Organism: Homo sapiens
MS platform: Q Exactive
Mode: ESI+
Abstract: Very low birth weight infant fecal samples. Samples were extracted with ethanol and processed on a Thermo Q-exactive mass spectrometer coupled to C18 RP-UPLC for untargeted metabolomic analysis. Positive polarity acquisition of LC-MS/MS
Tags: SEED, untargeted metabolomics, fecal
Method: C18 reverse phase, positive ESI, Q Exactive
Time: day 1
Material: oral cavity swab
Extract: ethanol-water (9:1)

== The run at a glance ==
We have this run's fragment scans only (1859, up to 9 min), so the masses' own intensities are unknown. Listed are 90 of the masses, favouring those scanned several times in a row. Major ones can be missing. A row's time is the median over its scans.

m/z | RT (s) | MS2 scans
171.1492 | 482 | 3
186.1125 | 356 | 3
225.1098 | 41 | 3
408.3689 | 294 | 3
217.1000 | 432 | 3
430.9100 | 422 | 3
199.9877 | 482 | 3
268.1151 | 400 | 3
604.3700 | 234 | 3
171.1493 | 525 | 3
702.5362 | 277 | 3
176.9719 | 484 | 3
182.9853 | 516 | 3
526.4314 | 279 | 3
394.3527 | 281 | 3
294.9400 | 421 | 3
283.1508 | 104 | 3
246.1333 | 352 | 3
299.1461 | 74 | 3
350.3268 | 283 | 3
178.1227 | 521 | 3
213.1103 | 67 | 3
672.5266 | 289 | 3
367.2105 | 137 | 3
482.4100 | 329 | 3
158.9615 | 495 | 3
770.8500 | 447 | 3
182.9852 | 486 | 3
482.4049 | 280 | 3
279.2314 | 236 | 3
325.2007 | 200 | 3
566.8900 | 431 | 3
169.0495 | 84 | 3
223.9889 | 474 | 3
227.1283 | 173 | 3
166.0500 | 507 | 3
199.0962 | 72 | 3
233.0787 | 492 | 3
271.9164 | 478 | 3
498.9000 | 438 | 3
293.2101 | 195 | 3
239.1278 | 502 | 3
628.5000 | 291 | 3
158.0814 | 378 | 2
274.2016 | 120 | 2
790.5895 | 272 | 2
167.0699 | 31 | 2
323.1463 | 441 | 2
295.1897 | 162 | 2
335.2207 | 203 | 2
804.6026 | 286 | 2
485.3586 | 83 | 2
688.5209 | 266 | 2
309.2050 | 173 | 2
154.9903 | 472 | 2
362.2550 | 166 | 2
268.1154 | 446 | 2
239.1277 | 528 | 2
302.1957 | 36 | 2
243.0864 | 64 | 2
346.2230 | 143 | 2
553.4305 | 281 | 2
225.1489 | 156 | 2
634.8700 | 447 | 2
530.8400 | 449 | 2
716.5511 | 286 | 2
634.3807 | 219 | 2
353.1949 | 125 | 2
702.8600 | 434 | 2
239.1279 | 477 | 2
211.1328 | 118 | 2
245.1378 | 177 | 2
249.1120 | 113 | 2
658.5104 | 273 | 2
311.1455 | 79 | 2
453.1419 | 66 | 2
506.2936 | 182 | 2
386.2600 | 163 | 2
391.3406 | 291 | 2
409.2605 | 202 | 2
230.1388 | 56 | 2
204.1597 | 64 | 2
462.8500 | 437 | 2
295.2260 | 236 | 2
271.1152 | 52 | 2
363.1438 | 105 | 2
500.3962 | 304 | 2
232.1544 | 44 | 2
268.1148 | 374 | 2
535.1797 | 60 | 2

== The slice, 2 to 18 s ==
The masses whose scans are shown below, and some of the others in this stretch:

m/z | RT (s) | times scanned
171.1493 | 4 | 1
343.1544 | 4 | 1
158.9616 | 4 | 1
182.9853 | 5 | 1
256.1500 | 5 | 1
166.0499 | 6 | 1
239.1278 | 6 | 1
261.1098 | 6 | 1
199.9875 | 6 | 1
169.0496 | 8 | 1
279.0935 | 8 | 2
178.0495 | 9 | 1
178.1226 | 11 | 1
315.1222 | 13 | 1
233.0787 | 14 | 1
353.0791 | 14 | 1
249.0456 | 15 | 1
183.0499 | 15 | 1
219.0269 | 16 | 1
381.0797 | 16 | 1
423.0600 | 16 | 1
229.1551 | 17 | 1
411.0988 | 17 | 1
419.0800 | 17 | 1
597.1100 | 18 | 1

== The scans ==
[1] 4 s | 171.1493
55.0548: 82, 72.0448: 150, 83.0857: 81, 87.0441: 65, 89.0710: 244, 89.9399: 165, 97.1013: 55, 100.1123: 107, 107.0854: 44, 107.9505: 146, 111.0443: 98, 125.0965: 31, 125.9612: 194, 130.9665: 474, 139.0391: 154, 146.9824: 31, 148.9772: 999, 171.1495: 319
Ion formula probably C9H19N2O+. Some main peaks are unassigned, so the spectrum may be mixed.

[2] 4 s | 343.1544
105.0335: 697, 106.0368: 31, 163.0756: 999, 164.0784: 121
[M+H]+ of C20H22O5; best candidate, uncertain: Di(propylene glycol) dibenzoate, CC(COCC(C)OC(=O)c1ccccc1)OC(=O)c1ccccc1. Estimated probability 0.61.
Possible structures for C20H22O5 [M+H]+ (probability):
  Di(propylene glycol) dibenzoate, CC(COCC(C)OC(=O)c1ccccc1)OC(=O)c1ccccc1, p=0.61
  2-(2-benzoyloxypropoxy)propyl benzoate, CC(COC(=O)c1ccccc1)OCC(C)OC(=O)c1ccccc1, p=0.11
  3-(3-benzoyloxypropoxy)propyl benzoate, O=C(OCCCOCCCOC(=O)c1ccccc1)c1ccccc1, p=0.10
  2-(1-benzoyloxypropan-2-yloxy)propyl benzoate, CC(COC(=O)c1ccccc1)OC(C)COC(=O)c1ccccc1, p=0.09
  not listed, p=0.09
Peak formulas, by exact mass:
  105.0335 C7H5O+
  163.0756 C10H11O2+

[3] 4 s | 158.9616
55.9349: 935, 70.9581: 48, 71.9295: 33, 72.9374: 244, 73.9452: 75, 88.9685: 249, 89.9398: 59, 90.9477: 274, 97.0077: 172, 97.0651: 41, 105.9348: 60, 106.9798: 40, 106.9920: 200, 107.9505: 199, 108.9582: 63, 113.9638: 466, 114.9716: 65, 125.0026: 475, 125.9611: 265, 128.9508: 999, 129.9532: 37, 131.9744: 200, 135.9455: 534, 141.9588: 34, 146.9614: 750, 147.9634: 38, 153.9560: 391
Reads as salt cluster ion. Estimated probability 0.80.

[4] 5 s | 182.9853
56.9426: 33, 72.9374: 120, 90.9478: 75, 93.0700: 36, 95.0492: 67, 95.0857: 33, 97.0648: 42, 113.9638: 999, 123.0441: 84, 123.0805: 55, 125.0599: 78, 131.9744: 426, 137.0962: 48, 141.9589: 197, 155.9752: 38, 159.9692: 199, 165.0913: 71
Reads as inorganic or metal-containing ion. Estimated probability 0.80.

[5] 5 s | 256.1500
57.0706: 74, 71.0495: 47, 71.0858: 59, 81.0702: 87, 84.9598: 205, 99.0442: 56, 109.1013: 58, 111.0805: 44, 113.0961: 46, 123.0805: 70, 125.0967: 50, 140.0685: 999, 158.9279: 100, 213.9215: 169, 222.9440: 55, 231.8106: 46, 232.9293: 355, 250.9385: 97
Low-mass fragments fit 81.0702 C6H9+, 71.0858 C5H11+, 57.0706 C4H9+.

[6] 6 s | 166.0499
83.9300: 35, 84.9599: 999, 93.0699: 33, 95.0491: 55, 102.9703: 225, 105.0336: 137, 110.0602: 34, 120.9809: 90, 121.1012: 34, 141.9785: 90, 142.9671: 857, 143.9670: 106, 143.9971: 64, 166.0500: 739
Ion formula probably C8H8NO3+. A better scan would help confirm this. Some main peaks are unassigned, so the spectrum may be mixed.

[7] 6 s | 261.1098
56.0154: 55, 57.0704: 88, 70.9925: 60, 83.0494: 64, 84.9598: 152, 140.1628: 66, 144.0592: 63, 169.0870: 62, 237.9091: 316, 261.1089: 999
Ion formula C13H18NaO4+; adduct and structure open. Another ion of the same compound would help confirm this.

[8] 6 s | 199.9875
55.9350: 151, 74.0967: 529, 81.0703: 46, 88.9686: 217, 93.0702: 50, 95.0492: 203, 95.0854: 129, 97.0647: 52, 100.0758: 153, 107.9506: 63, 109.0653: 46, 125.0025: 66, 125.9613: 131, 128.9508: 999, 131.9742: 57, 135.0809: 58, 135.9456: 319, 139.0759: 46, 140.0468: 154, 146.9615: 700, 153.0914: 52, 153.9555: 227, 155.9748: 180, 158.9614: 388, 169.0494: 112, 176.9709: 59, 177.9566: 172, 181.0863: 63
Likely iron adduct ion: FeC5H8N2O3+. Estimated probability 0.95.

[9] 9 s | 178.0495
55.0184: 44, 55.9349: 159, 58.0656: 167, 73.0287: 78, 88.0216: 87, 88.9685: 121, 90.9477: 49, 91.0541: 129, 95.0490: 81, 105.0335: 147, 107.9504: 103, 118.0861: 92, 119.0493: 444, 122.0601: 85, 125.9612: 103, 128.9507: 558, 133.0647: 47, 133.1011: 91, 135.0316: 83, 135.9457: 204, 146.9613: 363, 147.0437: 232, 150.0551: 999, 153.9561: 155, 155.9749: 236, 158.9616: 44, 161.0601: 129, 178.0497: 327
Ion formula probably C9H8NO3+.

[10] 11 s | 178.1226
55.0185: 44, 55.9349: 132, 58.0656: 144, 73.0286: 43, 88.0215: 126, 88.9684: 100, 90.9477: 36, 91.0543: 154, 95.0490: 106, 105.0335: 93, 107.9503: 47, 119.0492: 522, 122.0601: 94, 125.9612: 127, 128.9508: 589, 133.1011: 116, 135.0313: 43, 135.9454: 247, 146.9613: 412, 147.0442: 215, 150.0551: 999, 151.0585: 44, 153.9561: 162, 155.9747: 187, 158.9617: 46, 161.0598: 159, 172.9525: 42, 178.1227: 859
Likely formula C11H15NO ([M+H]+, ion C11H16NO+). Some main peaks are unassigned, so the spectrum may be mixed.

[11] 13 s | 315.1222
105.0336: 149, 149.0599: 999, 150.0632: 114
[M+H]+ of C18H18O5, probably Diethylene glycol dibenzoate, O=C(OCCOCCOC(=O)c1ccccc1)c1ccccc1. Estimated probability 0.84.
Possible structures for C18H18O5 [M+H]+ (probability):
  Diethylene glycol dibenzoate, O=C(OCCOCCOC(=O)c1ccccc1)c1ccccc1, p=0.84
  not listed, p=0.16
Peak formulas, by exact mass:
  105.0336 C7H5O+ benzoyl
  149.0599 C9H9O2+ (piece *CCOC(=O)c1ccccc1)

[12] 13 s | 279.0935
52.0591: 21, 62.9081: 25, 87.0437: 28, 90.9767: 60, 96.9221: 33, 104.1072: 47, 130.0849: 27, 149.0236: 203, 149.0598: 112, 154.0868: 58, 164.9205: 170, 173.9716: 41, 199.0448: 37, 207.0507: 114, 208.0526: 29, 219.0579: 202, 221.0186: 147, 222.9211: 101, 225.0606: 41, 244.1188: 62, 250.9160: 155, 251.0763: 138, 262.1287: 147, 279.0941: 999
Ion formula C18H16OP+; adduct and structure open. A better scan would help confirm this. Some main peaks are unassigned, so the spectrum may be mixed.

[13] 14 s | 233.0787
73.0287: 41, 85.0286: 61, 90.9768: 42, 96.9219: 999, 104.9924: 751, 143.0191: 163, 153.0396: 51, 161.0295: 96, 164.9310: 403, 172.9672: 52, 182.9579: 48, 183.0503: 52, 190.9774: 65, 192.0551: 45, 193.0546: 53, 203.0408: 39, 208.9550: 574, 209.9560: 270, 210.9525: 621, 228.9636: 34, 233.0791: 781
Ion formula probably C11H14NaO4+. A better scan would help confirm this. Some main peaks are unassigned, so the spectrum may be mixed.

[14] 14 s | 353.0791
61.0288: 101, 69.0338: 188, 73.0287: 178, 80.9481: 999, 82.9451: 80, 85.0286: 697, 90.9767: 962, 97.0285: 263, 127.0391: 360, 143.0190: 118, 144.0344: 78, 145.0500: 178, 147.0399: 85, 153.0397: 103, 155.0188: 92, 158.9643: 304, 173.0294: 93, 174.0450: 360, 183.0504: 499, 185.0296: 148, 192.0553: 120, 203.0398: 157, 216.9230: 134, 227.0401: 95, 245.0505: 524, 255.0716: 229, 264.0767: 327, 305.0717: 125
Low-mass fragments fit 85.0286 C4H5O2+, 73.0287 C3H5O2+, 61.0288 C2H5O2+.

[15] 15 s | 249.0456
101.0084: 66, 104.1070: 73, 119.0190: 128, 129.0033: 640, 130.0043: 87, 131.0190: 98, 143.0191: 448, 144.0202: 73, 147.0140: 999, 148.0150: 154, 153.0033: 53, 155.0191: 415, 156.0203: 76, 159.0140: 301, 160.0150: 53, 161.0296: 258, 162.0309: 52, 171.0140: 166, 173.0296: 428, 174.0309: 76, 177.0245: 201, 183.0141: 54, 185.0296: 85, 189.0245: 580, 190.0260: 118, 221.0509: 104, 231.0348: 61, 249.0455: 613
Precursor loses CO to 221.0509, C2H4O2 to 189.0245. Formula candidates: C6H9N4O7+ 0.15.

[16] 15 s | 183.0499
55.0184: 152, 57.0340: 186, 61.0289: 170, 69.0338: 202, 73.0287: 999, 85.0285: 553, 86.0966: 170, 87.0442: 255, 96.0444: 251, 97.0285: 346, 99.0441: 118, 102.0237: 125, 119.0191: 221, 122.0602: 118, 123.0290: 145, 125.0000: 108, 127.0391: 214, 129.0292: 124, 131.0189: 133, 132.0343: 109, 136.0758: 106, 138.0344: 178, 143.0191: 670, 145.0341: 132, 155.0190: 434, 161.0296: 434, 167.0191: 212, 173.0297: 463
Precursor loses C2H4 to 155.0190, C2H4O2 to 123.0290. Low-mass fragments fit 73.0287 C3H5O2+, 61.0289 C2H5O2+, 57.0340 C3H5O+, 55.0184 C3H3O+.

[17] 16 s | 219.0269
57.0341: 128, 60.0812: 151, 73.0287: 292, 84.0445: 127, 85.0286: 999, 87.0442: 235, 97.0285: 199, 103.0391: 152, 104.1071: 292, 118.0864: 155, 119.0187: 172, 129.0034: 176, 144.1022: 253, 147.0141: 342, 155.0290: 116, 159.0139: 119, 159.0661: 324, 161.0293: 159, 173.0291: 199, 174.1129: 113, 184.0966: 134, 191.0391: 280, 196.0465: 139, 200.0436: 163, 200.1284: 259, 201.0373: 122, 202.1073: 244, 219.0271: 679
Ion formula probably C6H12KO6+. A better scan would help confirm this.

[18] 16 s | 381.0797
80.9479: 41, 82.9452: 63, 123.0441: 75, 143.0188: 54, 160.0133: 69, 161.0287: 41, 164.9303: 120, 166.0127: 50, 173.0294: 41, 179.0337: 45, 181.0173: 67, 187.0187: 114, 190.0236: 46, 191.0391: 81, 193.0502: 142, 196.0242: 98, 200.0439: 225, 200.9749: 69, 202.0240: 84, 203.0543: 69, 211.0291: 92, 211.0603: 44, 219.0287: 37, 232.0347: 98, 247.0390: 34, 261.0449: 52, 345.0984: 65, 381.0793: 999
Ion formula probably C12H22KO11+. A better scan would help confirm this. Estimated probability 0.75.
Peak formulas, by exact mass:
  123.0441 C7H7O2+
  179.0337 C9H7O4+
  193.0502 C10H9O4+
  203.0543 C8H11O6+
  211.0603 C10H11O5+
  261.0449 C6H13O11+
  381.0793 C12H22KO11+ precursor

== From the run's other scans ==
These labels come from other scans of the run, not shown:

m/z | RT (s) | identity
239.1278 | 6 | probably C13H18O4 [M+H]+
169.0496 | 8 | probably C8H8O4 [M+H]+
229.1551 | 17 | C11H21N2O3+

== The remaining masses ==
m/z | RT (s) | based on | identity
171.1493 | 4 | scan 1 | tentatively C9H19N2O+ (the spectrum may be mixed)
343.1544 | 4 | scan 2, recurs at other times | tentatively Di(propylene glycol) dibenzoate, C20H22O5 [M+H]+, usually a lab contaminant (perhaps background, or a peak's tail)
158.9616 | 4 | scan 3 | probably a salt cluster ion
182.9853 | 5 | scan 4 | probably an inorganic or metal-containing ion
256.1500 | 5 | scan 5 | unknown
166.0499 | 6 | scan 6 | tentatively C8H8NO3+ (the spectrum may be mixed)
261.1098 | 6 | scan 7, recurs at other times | probably C13H18NaO4+ (perhaps background, or a peak's tail)
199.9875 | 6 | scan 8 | probably an iron adduct ion
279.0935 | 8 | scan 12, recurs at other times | probably C18H16OP+ (the spectrum may be mixed) (perhaps background, or a peak's tail)
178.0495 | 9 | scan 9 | tentatively C9H8NO3+
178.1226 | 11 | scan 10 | probably C11H15NO [M+H]+ (the spectrum may be mixed)
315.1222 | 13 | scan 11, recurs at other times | likely Diethylene glycol dibenzoate, C18H18O5 [M+H]+, usually a lab contaminant (perhaps background, or a peak's tail)
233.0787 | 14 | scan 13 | tentatively C11H14NaO4+ (the spectrum may be mixed)
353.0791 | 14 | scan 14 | unknown
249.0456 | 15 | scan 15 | unknown
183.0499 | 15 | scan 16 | unknown
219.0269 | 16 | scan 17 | tentatively C6H12KO6+
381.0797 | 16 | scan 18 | tentatively C12H22KO11+
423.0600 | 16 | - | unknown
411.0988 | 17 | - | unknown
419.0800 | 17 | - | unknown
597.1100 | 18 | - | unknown